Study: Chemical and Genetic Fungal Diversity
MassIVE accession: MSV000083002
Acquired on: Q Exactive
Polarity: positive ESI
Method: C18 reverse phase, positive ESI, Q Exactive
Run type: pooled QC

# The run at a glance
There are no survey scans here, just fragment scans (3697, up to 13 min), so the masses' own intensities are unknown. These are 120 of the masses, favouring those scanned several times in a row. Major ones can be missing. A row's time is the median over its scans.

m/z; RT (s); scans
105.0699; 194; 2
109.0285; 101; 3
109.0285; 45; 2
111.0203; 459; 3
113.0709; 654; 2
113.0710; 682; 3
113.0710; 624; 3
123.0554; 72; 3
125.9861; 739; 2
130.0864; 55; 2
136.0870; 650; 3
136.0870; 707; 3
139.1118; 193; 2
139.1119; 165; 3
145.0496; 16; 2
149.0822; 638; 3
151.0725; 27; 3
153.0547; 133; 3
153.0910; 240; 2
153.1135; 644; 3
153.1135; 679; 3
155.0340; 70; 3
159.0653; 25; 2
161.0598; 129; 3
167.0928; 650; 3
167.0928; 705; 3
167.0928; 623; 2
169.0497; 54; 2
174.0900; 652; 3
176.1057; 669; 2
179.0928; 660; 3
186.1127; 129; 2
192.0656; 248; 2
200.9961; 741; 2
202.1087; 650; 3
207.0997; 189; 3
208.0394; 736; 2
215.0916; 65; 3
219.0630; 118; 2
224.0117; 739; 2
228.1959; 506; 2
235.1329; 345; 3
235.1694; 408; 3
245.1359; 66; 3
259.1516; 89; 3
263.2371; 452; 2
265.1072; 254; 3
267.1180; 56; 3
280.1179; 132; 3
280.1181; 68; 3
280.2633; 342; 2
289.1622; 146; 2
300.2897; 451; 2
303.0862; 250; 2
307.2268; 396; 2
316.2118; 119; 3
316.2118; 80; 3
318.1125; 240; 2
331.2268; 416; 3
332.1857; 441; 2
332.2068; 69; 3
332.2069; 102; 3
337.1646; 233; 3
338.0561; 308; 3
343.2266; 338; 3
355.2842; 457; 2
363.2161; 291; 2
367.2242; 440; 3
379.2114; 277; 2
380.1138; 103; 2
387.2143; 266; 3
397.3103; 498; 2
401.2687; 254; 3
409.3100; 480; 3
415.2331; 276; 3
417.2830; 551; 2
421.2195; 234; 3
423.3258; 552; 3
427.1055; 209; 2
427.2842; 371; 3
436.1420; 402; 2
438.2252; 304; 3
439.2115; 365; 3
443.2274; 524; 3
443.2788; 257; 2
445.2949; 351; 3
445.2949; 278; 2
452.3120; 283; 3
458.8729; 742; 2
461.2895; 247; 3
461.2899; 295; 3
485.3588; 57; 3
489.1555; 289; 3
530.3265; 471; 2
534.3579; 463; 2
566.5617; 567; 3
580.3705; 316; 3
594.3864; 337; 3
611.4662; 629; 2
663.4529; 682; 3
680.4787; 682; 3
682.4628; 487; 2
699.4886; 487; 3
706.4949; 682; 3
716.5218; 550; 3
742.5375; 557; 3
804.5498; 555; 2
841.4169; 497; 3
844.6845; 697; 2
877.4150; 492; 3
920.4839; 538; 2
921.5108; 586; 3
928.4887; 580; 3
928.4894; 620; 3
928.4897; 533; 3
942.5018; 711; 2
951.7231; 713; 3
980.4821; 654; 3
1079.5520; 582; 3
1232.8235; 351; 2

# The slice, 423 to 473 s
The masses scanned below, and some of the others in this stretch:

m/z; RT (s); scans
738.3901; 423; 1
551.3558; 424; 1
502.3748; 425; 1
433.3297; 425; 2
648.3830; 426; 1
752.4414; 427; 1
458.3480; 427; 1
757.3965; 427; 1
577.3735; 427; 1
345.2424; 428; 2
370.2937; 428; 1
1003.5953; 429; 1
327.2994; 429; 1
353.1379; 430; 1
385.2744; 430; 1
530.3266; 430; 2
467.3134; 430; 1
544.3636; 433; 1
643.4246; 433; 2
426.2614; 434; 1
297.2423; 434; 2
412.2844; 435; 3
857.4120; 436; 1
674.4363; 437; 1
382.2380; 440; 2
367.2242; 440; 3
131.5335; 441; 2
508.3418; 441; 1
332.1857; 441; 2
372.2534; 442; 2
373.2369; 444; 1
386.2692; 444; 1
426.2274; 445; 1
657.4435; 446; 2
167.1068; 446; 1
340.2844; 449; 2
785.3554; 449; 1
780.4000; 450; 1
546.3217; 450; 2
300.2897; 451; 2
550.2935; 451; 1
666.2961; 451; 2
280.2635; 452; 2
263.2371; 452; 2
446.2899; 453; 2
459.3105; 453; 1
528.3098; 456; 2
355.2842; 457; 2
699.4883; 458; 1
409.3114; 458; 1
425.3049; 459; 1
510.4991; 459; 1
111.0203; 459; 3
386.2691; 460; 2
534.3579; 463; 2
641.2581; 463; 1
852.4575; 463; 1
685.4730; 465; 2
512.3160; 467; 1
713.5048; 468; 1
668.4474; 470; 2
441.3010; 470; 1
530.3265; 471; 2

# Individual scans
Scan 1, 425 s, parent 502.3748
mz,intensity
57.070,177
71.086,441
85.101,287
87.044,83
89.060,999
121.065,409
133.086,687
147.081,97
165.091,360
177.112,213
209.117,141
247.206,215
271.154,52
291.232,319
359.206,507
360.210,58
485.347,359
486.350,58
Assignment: Likely formula C27H48O7 ([M+NH4]+, ion C27H52NO7+). Estimated probability 0.98.
Fragment ions:
- m/z 57.070 C4H9+
- m/z 71.086 C5H11+
- m/z 85.101 C6H13+
- m/z 87.044 C4H7O2+
- m/z 121.065 C8H9O+
- m/z 147.081 C10H11O+
- m/z 165.091 C10H13O2+
- m/z 209.117 C12H17O3+
- m/z 247.206 C17H27O+
- m/z 271.154 C14H23O5+
- m/z 359.206 C18H31O7+ (loss of C9H21N)
- m/z 485.347 C27H49O7+ (loss of NH3)
Ranked candidates for C27H48O7 [M+NH4]+:
- CCCCCCC(C)(C)c1ccc(OCCOCCOCCOCCOCCOCCO)cc1 21%
- CCCCCCCCCc1ccc(OCCOCCOCCOCCOCCOCCO)cc1 14%
- not listed 65%

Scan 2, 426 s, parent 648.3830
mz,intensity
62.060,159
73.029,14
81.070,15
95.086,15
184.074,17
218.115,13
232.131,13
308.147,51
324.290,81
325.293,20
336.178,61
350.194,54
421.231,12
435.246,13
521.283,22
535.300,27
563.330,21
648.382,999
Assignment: Tentative composition C32H55N3NaO9+. This scan alone may not settle the call. Estimated probability 0.84.
Fragment ions:
- m/z 62.060 C2H8NO+
- m/z 73.029 C3H5O2+
- m/z 81.070 C6H9+
- m/z 95.086 C7H11+
- m/z 218.115 C11H17NNaO2+
- m/z 232.131 C12H19NNaO2+
- m/z 308.147 C14H23NNaO5+
- m/z 324.290 C20H38NO2+
- m/z 336.178 C16H27NNaO5+
- m/z 350.194 C17H29NNaO5+
- m/z 421.231 C20H34N2NaO6+
- m/z 435.246 C21H36N2NaO6+
- m/z 521.283 C25H42N2NaO8+ (loss of C7H13NO)
- m/z 563.330 C28H48N2NaO8+ (loss of C4H7NO)
- m/z 648.382 C32H55N3NaO9+ (precursor)
Ranked candidates for C32H55N3O9 [M+Na]+:
- Enniatin J2, CCC(C)C1C(=O)OC(C(C)C)C(=O)N(C)C(C)C(=O)OC(C(C)C)C(=O)N(C)C(C(C)C)C(=O)OC(C(C)C)C(=O)N1C 9%
- Enniatin J3, CCC(C)C1C(=O)OC(C(C)C)C(=O)N(C)C(C(C)C)C(=O)OC(C(C)C)C(=O)N(C)C(C)C(=O)OC(C(C)C)C(=O)N1C 7%
- enniatin K1, CCC1C(=O)OC(C(C)C)C(=O)N(C)C(C(C)C)C(=O)OC(C(C)C)C(=O)N(C)C(C(C)C)C(=O)OC(C(C)C)C(=O)N1C 5%
- CCC(C)C1C(=O)OC(C(C)C)C(=O)N(C)C(C(C)CC)C(=O)OC(C(C)C)C(=O)N(C)CC(=O)OC(C(C)C)C(=O)N1C 5%
- CCC1NC(=O)C(C(C)C)OC(=O)C(C(C)CC)N(C)C(=O)C(C(C)C)OC(=O)C(C(C)C)N(C)C(=O)C(C(C)C)OC1=O (in silico) 3%
- not listed 71%

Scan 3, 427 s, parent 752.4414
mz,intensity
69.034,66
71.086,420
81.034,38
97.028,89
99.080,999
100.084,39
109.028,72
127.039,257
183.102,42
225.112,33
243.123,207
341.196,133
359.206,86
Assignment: Tentative composition C36H66NO15+. Estimated probability 0.61.
Fragment ions:
- m/z 69.034 C4H5O+
- m/z 71.086 C5H11+
- m/z 97.028 C5H5O2+
- m/z 99.080 C6H11O+
- m/z 109.028 C6H5O2+
- m/z 127.039 C6H7O3+
- m/z 183.102 C10H15O3+
- m/z 243.123 C12H19O5+
- m/z 341.196 C18H29O6+
- m/z 359.206 C18H31O7+

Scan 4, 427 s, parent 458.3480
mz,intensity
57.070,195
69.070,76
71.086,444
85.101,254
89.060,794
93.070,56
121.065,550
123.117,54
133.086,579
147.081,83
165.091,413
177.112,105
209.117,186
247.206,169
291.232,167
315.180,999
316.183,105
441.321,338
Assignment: Likely formula C25H44O6 ([M+NH4]+, ion C25H48NO6+). Estimated probability 0.98.
Fragment ions:
- m/z 57.070 C4H9+
- m/z 69.070 C5H9+
- m/z 71.086 C5H11+
- m/z 85.101 C6H13+
- m/z 93.070 C7H9+
- m/z 121.065 C8H9O+
- m/z 123.117 C9H15+
- m/z 147.081 C10H11O+
- m/z 165.091 C10H13O2+
- m/z 209.117 C12H17O3+
- m/z 247.206 C17H27O+
- m/z 315.180 C16H27O6+ (loss of C9H21N)
- m/z 441.321 C25H45O6+ (loss of NH3)
Ranked candidates for C25H44O6 [M+NH4]+:
- CCCCCCC(C)(C)c1ccc(OCCOCCOCCOCCOCCO)cc1 28%
- CCCCCCCCCc1ccc(OCCOCCOCCOCCOCCO)cc1 14%
- not listed 58%

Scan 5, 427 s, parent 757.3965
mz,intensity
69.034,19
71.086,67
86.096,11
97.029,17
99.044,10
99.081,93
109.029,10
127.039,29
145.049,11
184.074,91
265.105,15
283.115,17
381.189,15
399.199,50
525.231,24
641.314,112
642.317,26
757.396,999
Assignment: By mass alone: 127.039 C6H7O3+, 109.029 C6H5O2+, 99.081 C6H11O+, 99.044 C5H7O2+, 97.029 C5H5O2+, 86.096 C5H12N+, 71.086 C5H11+, 69.034 C4H5O+.

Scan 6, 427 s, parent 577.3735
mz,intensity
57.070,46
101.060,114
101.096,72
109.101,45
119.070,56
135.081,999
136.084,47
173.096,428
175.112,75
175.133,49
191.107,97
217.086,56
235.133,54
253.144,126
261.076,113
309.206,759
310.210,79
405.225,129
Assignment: Likely formula C33H52O8 ([M+H]+, ion C33H53O8+). Estimated probability 0.79.
Fragment ions:
- m/z 57.070 C4H9+
- m/z 101.060 C5H9O2+
- m/z 101.096 C6H13O+
- m/z 109.101 C8H13+
- m/z 119.070 C5H11O3+
- m/z 135.081 C9H11O+
- m/z 173.096 C12H13O+
- m/z 175.112 C12H15O+
- m/z 175.133 C9H19O3+
- m/z 191.107 C12H15O2+
- m/z 217.086 C13H13O3+
- m/z 235.133 C14H19O3+
- m/z 253.144 C14H21O4+
- m/z 261.076 C14H13O5+
- m/z 309.206 C18H29O4+
Ranked candidates for C33H52O8 [M+H]+:
- CCCCOCCOCC(O)COc1ccc(C(C)(C)c2ccc(OCC(O)COCCOCCCC)cc2)cc1 (in silico) 17%
- not listed 83%

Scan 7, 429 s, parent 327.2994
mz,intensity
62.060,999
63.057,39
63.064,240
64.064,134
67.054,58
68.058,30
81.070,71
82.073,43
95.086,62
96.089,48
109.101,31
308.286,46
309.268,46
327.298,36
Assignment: By mass alone: 95.086 C7H11+, 81.070 C6H9+, 67.054 C5H7+, 62.060 C2H8NO+.

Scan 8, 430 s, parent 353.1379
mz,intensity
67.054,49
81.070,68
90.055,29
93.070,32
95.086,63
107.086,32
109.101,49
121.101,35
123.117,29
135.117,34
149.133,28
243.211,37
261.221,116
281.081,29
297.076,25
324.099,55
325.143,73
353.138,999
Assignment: Neutral losses: CO to 325.143, C4H8 to 297.076. By mass alone: 149.133 C11H17+, 135.117 C10H15+, 123.117 C9H15+, 121.101 C9H13+, 109.101 C8H13+, 107.086 C8H11+, 95.086 C7H11+, 93.070 C7H9+, 90.055 C3H8NO2+, 81.070 C6H9+, 67.054 C5H7+.

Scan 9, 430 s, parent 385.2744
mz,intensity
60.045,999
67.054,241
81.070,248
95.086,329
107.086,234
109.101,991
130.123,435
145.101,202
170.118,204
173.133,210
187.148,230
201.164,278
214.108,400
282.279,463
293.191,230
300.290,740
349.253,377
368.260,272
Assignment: Composition C25H37O3+; not identified further. Estimated probability 1.00. Likely class: Prenol lipids.
Fragment ions:
- m/z 67.054 C5H7+
- m/z 81.070 C6H9+
- m/z 95.086 C7H11+
- m/z 107.086 C8H11+
- m/z 109.101 C8H13+
- m/z 145.101 C11H13+
- m/z 173.133 C13H17+
- m/z 187.148 C14H19+ (loss of C11H18O3)
- m/z 201.164 C15H21+ (loss of C10H16O3)
- m/z 349.253 C25H33O+ (loss of 2 H2O)
Ranked candidates for C25H38O4 [M+H-H2O]+:
- CC(C)=CC1CC(C)C2(CCC3(C)CC4C5C(=CCC32)C(O)OC5CC4(C)O)O1 9%
- CC(C)=CC1CC(C)C2(CCC3(C)CC4C5C(=CCC32)COC5(O)CC4(C)O)O1 5%
- not listed 86%

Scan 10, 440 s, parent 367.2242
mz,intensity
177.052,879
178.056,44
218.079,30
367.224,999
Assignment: Tentative composition C22H32NaO3+. Estimated probability 0.81.
Fragment ions:
- m/z 177.052 C8H10NaO3+ (loss of C14H22)
- m/z 367.224 C22H32NaO3+ (precursor)
Ranked candidates for C22H32O3 [M+Na]+:
- Tricycloalternarene 4a, COC1CCC(=O)C2=C1OC1(C)CC=C(C(C)CCC=C(C)C)C1C2 19%
- Tricycloalternarene 4b, COC1CCC2=C(CC3C(C(C)CCC=C(C)C)=CCC3(C)O2)C1=O 16%
- not listed 65%

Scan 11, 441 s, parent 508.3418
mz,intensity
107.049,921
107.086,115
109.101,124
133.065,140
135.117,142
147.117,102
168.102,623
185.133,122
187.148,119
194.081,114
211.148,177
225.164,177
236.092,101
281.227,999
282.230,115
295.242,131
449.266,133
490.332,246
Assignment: Formula only (level 4): ion C32H46NO4+; adduct uncertain.
Fragment ions:
- m/z 107.049 C7H7O+
- m/z 107.086 C8H11+
- m/z 109.101 C8H13+
- m/z 133.065 C9H9O+
- m/z 135.117 C10H15+
- m/z 147.117 C11H15+
- m/z 168.102 C9H14NO2+
- m/z 185.133 C14H17+
- m/z 187.148 C14H19+
- m/z 194.081 C10H12NO3+
- m/z 211.148 C16H19+
- m/z 225.164 C17H21+
- m/z 236.092 C12H14NO4+
- m/z 281.227 C21H29+
- m/z 295.242 C22H31+
- m/z 490.332 C32H44NO3+ (loss of H2O)

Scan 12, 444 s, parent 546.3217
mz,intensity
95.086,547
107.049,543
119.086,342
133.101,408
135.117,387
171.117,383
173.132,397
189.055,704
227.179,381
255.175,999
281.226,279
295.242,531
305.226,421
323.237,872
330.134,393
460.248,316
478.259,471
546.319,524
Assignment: Tentative composition C34H44NO5+. Estimated probability 0.81.
Fragment ions:
- m/z 95.086 C7H11+
- m/z 107.049 C7H7O+
- m/z 119.086 C9H11+
- m/z 133.101 C10H13+
- m/z 135.117 C10H15+
- m/z 171.117 C13H15+
- m/z 173.132 C13H17+
- m/z 189.055 C11H9O3+
- m/z 227.179 C17H23+
- m/z 255.175 C18H23O+
- m/z 281.226 C21H29+
- m/z 295.242 C22H31+
- m/z 305.226 C23H29+
- m/z 323.237 C23H31O+
- m/z 330.134 C18H20NO5+
- m/z 460.248 C29H34NO4+ (loss of C5H10O)
- m/z 478.259 C29H36NO5+ (loss of C5H8)
- m/z 546.319 C34H44NO5+ (precursor)

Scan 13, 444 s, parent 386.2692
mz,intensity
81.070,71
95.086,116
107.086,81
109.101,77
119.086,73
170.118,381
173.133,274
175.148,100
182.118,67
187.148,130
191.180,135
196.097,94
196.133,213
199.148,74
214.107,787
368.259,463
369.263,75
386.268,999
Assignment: Likely formula C24H35NO3 ([M+H]+, ion C24H36NO3+). Estimated probability 0.90.
Fragment ions:
- m/z 81.070 C6H9+
- m/z 95.086 C7H11+
- m/z 107.086 C8H11+
- m/z 109.101 C8H13+
- m/z 119.086 C9H11+
- m/z 170.118 C9H16NO2+
- m/z 173.133 C13H17+
- m/z 175.148 C13H19+
- m/z 182.118 C10H16NO2+
- m/z 187.148 C14H19+ (loss of C10H17NO3)
- m/z 191.180 C14H23+ (loss of C10H13NO3)
- m/z 196.097 C10H14NO3+ (loss of C14H22)
- m/z 196.133 C11H18NO2+ (loss of C13H18O)
- m/z 199.148 C15H19+ (loss of C9H17NO3)
- m/z 368.259 C24H34NO2+ (loss of H2O)
- m/z 386.268 C24H36NO3+ (precursor)

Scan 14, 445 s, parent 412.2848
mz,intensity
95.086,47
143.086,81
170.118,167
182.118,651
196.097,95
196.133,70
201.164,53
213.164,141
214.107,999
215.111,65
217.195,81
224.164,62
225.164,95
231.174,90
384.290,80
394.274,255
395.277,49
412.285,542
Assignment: Composition C26H38NO3+; not identified further. Estimated probability 0.99.
Fragment ions:
- m/z 95.086 C7H11+
- m/z 143.086 C11H11+
- m/z 170.118 C9H16NO2+
- m/z 182.118 C10H16NO2+
- m/z 196.097 C10H14NO3+
- m/z 196.133 C11H18NO2+
- m/z 201.164 C15H21+
- m/z 213.164 C16H21+ (loss of C10H17NO3)
- m/z 217.195 C16H25+ (loss of C10H13NO3)
- m/z 224.164 C13H22NO2+ (loss of C13H16O)
- m/z 225.164 C17H21+ (loss of C9H17NO3)
- m/z 231.174 C16H23O+ (loss of C10H15NO2)
- m/z 384.290 C25H38NO2+ (loss of CO)
- m/z 394.274 C26H36NO2+ (loss of H2O)
- m/z 412.285 C26H38NO3+ (precursor)

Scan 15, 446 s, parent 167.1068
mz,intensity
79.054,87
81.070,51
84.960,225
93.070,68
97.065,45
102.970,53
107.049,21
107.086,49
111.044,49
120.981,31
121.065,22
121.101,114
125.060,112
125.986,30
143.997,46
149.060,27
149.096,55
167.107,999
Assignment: Likely formula C10H14O2 ([M+H]+, ion C10H15O2+). Estimated probability 0.75.
Fragment ions:
- m/z 79.054 C6H7+ (loss of C4H8O2)
- m/z 81.070 C6H9+ (loss of C4H6O2)
- m/z 93.070 C7H9+ (loss of C3H6O2)
- m/z 97.065 C6H9O+ (loss of C4H6O)
- m/z 107.049 C7H7O+ (loss of C3H8O)
- m/z 107.086 C8H11+ (loss of C2H4O2)
- m/z 111.044 C6H7O2+ (loss of C4H8)
- m/z 121.065 C8H9O+ (loss of C2H6O)
- m/z 121.101 C9H13+ (loss of CH2O2)
- m/z 125.060 C7H9O2+ (loss of C3H6)
- m/z 149.096 C10H13O+ (loss of H2O)
- m/z 167.107 C10H15O2+ (precursor)
Ranked candidates for C10H14O2 [M+H]+:
- Perillic acid, C=C(C)C1CC=C(C(=O)O)CC1 20%
- myrtenic acid, CC1(C)C2CC=C(C(=O)O)C1C2 6%
- not listed 74%

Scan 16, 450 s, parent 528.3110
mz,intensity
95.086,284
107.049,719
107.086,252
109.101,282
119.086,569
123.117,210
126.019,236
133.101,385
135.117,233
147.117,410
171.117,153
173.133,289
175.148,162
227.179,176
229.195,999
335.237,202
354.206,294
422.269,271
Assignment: Tentative composition C34H42NO4+. Estimated probability 0.77.
Fragment ions:
- m/z 95.086 C7H11+
- m/z 107.049 C7H7O+
- m/z 107.086 C8H11+
- m/z 109.101 C8H13+
- m/z 119.086 C9H11+
- m/z 123.117 C9H15+
- m/z 126.019 C5H4NO3+
- m/z 133.101 C10H13+
- m/z 135.117 C10H15+
- m/z 147.117 C11H15+
- m/z 171.117 C13H15+
- m/z 173.133 C13H17+
- m/z 175.148 C13H19+
- m/z 227.179 C17H23+
- m/z 229.195 C17H25+
- m/z 335.237 C24H31O+ (loss of C10H11NO3)
- m/z 354.206 C22H28NO3+ (loss of C12H14O)
- m/z 422.269 C27H36NO3+ (loss of C7H6O)
Ranked candidates for C34H41NO4 [M+H]+:
- C=CC(C)=CC1(C)C=C(C)C2C3CC(C)CC(C)C3C3Oc4ccc(cc4)CC4C(=O)NC(=O)C4C(=O)C1C32 15%
- C=CC(C)=CC1(C)C=C(C)C2C3CC(C)CC(C)C3C3Oc4ccc(cc4)CC4(O)C=C(C(=O)N4)C(=O)C1C32 10%
- Phomapyrrolidone B, CC1=CC2(C)C(=C(C)C3C4CC(C)CC(C)C4C4Oc5ccc(cc5)CC5C(O)=NC(=O)C5C(=O)C2C43)C1C 8%
- CC1=CC2(C)C(=C(C)C3C4CC(C)CC(C)C4C4Oc5ccc(cc5)CC5(O)C=C(C(=O)C2C43)C(O)=N5)C1C 3%
- not listed 64%

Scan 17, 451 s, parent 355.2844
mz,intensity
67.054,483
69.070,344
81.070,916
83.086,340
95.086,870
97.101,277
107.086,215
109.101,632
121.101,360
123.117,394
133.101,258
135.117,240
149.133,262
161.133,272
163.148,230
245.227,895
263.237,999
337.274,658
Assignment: Likely formula C21H38O4 ([M+H]+, ion C21H39O4+). Estimated probability 0.97.
Fragment ions:
- m/z 67.054 C5H7+
- m/z 69.070 C5H9+
- m/z 81.070 C6H9+
- m/z 83.086 C6H11+
- m/z 95.086 C7H11+
- m/z 97.101 C7H13+
- m/z 107.086 C8H11+
- m/z 109.101 C8H13+
- m/z 121.101 C9H13+
- m/z 123.117 C9H15+
- m/z 133.101 C10H13+
- m/z 135.117 C10H15+
- m/z 149.133 C11H17+
- m/z 161.133 C12H17+
- m/z 163.148 C12H19+ (loss of C9H20O4)
- m/z 245.227 C18H29+
- m/z 263.237 C18H31O+ (loss of C3H8O3)
- m/z 337.274 C21H37O3+ (loss of H2O)

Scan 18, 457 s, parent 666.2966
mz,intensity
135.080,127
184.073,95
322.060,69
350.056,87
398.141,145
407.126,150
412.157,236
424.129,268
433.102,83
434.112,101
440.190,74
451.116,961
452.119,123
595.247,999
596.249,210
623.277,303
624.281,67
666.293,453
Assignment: By mass alone: 135.080 C9H11O+.

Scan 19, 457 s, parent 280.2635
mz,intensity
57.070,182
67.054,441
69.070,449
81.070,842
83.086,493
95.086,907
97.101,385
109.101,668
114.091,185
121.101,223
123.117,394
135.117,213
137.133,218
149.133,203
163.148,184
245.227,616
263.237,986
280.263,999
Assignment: A weak lead: FA 18:2 amide, C18H33NO, [M+H]+. Estimated probability 0.66.
Fragment ions:
- m/z 57.070 C4H9+
- m/z 67.054 C5H7+
- m/z 69.070 C5H9+
- m/z 81.070 C6H9+ (loss of C12H25NO)
- m/z 83.086 C6H11+ (loss of C12H23NO)
- m/z 95.086 C7H11+ (loss of C11H23NO)
- m/z 97.101 C7H13+ (loss of C11H21NO)
- m/z 109.101 C8H13+ (loss of C10H21NO)
- m/z 114.091 C6H12NO+ (loss of C12H22)
- m/z 121.101 C9H13+ (loss of C9H21NO)
- m/z 123.117 C9H15+ (loss of C9H19NO)
- m/z 135.117 C10H15+ (loss of C8H19NO)
- m/z 137.133 C10H17+ (loss of C8H17NO)
- m/z 149.133 C11H17+ (loss of C7H17NO)
- m/z 163.148 C12H19+ (loss of C6H15NO)
- m/z 245.227 C18H29+ (loss of H2O + NH3)
- m/z 263.237 C18H31O+ (loss of NH3)
- m/z 280.263 C18H34NO+ (precursor)

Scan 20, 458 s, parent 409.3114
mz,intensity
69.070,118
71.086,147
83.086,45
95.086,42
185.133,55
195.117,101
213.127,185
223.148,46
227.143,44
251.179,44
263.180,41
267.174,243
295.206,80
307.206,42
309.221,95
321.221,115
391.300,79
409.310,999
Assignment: Tentative composition C28H41O2+. This scan alone may not settle the call. Estimated probability 0.73.
Fragment ions:
- m/z 69.070 C5H9+
- m/z 71.086 C5H11+
- m/z 83.086 C6H11+
- m/z 95.086 C7H11+
- m/z 185.133 C14H17+
- m/z 195.117 C15H15+
- m/z 213.127 C15H17O+ (loss of C13H24O)
- m/z 223.148 C17H19+ (loss of C11H22O2)
- m/z 227.143 C16H19O+ (loss of C12H22O)
- m/z 251.179 C19H23+ (loss of C9H18O2)
- m/z 263.180 C20H23+ (loss of C8H18O2)
- m/z 267.174 C19H23O+ (loss of C9H18O)
- m/z 295.206 C21H27O+ (loss of C7H14O)
- m/z 307.206 C22H27O+ (loss of C6H14O)
- m/z 309.221 C22H29O+ (loss of C6H12O)
- m/z 321.221 C23H29O+ (loss of C5H12O)
- m/z 391.300 C28H39O+ (loss of H2O)
- m/z 409.310 C28H41O2+ (precursor)

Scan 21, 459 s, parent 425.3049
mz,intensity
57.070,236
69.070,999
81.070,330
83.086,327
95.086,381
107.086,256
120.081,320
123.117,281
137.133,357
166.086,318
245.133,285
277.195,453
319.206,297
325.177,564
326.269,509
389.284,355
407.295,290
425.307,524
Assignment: Neutral losses: H2O to 407.295, 2 H2O to 389.284. By mass alone: 137.133 C10H17+, 123.117 C9H15+, 120.081 C8H10N+, 107.086 C8H11+, 95.086 C7H11+, 83.086 C6H11+, 81.070 C6H9+, 69.070 C5H9+, 57.070 C4H9+. Often a marker: 120.081 (phenylalanine immonium); isomers are possible.

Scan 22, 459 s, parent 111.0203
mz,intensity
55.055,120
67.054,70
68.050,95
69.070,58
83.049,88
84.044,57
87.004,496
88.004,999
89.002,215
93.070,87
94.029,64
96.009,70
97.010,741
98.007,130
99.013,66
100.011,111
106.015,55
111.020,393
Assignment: No annotation.

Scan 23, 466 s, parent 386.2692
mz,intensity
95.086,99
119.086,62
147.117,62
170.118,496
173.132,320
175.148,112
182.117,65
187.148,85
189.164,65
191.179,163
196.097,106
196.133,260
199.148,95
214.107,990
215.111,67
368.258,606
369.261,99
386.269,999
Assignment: Likely formula C24H35NO3 ([M+H]+, ion C24H36NO3+). Estimated probability 0.91.
Fragment ions:
- m/z 95.086 C7H11+
- m/z 119.086 C9H11+
- m/z 147.117 C11H15+
- m/z 170.118 C9H16NO2+
- m/z 173.132 C13H17+
- m/z 175.148 C13H19+
- m/z 182.117 C10H16NO2+
- m/z 187.148 C14H19+ (loss of C10H17NO3)
- m/z 189.164 C14H21+ (loss of C10H15NO3)
- m/z 191.179 C14H23+ (loss of C10H13NO3)
- m/z 196.097 C10H14NO3+ (loss of C14H22)
- m/z 196.133 C11H18NO2+ (loss of C13H18O)
- m/z 199.148 C15H19+ (loss of C9H17NO3)
- m/z 368.258 C24H34NO2+ (loss of H2O)
- m/z 386.269 C24H36NO3+ (precursor)

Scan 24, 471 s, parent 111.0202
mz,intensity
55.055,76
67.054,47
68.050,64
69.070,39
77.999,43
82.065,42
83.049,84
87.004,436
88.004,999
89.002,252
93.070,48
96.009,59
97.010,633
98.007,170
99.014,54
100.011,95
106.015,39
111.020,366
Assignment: No confident match or formula.

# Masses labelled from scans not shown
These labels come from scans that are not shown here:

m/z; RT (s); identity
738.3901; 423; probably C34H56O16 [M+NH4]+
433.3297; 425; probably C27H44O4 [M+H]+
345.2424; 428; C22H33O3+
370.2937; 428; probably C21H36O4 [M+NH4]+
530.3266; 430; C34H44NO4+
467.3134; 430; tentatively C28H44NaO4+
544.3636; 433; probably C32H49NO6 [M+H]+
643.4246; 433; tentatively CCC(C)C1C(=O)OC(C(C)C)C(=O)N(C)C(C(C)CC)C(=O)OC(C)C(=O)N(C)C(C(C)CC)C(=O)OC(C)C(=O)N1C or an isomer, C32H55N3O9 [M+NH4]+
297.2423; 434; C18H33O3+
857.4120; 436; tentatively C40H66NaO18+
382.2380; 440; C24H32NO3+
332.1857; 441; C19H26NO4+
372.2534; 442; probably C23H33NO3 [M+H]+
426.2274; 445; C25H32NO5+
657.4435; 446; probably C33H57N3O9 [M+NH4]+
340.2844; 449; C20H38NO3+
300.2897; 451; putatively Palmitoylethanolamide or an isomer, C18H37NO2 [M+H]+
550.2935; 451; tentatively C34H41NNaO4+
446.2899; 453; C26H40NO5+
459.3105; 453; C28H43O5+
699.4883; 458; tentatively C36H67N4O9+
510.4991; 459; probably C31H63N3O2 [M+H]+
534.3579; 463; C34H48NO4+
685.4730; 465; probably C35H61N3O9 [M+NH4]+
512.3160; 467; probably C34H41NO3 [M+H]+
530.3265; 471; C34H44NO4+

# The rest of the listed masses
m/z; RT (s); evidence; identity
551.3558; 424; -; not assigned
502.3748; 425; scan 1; probably C27H48O7 [M+NH4]+
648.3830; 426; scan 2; tentatively C32H55N3NaO9+
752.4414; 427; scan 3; tentatively C36H66NO15+
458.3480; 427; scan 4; probably C25H44O6 [M+NH4]+
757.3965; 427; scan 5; not assigned
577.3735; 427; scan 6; probably C33H52O8 [M+H]+
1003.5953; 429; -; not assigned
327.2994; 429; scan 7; not assigned
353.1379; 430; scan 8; not assigned
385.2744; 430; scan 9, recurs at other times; C25H37O3+ (perhaps background, or a peak's tail)
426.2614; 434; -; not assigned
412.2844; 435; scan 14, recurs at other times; C26H38NO3+ (perhaps background, or a peak's tail)
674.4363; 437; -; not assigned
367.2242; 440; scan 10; tentatively C22H32NaO3+
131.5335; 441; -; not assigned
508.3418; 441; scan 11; C32H46NO4+
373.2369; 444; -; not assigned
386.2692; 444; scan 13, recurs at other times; probably C24H35NO3 [M+H]+ (perhaps background, or a peak's tail)
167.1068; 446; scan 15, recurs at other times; probably C10H14O2 [M+H]+ (perhaps background, or a peak's tail)
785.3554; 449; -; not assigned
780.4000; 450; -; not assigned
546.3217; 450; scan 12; tentatively C34H44NO5+
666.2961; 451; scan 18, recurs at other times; not assigned (perhaps background, or a peak's tail)
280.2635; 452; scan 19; tentatively FA 18:2 amide, C18H33NO [M+H]+
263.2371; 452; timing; probably [M+H-NH3]+ of the molecule that gives 280.2635 (tentatively FA 18:2 amide)
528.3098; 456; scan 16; tentatively C34H42NO4+
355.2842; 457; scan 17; probably C21H38O4 [M+H]+
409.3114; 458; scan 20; tentatively C28H41O2+
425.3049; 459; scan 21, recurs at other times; not assigned (perhaps background, or a peak's tail)
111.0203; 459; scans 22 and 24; not assigned
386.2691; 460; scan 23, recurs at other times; probably C24H35NO3 [M+H]+ (perhaps background, or a peak's tail)
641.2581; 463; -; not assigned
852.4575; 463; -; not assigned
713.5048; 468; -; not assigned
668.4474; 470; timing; probably [M+H]+ of the molecule that gives 685.4730 (C35H61N3O9)
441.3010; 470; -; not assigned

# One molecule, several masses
- At 452 s, 2 masses probably come from one molecule, tentatively FA 18:2 amide (C18H33NO): 280.2635 [M+H]+ and 263.2371 [M+H-NH3]+.
- At 465 s, 2 masses probably come from one molecule, C35H61N3O9: 685.4730 [M+NH4]+ and 668.4474 [M+H]+.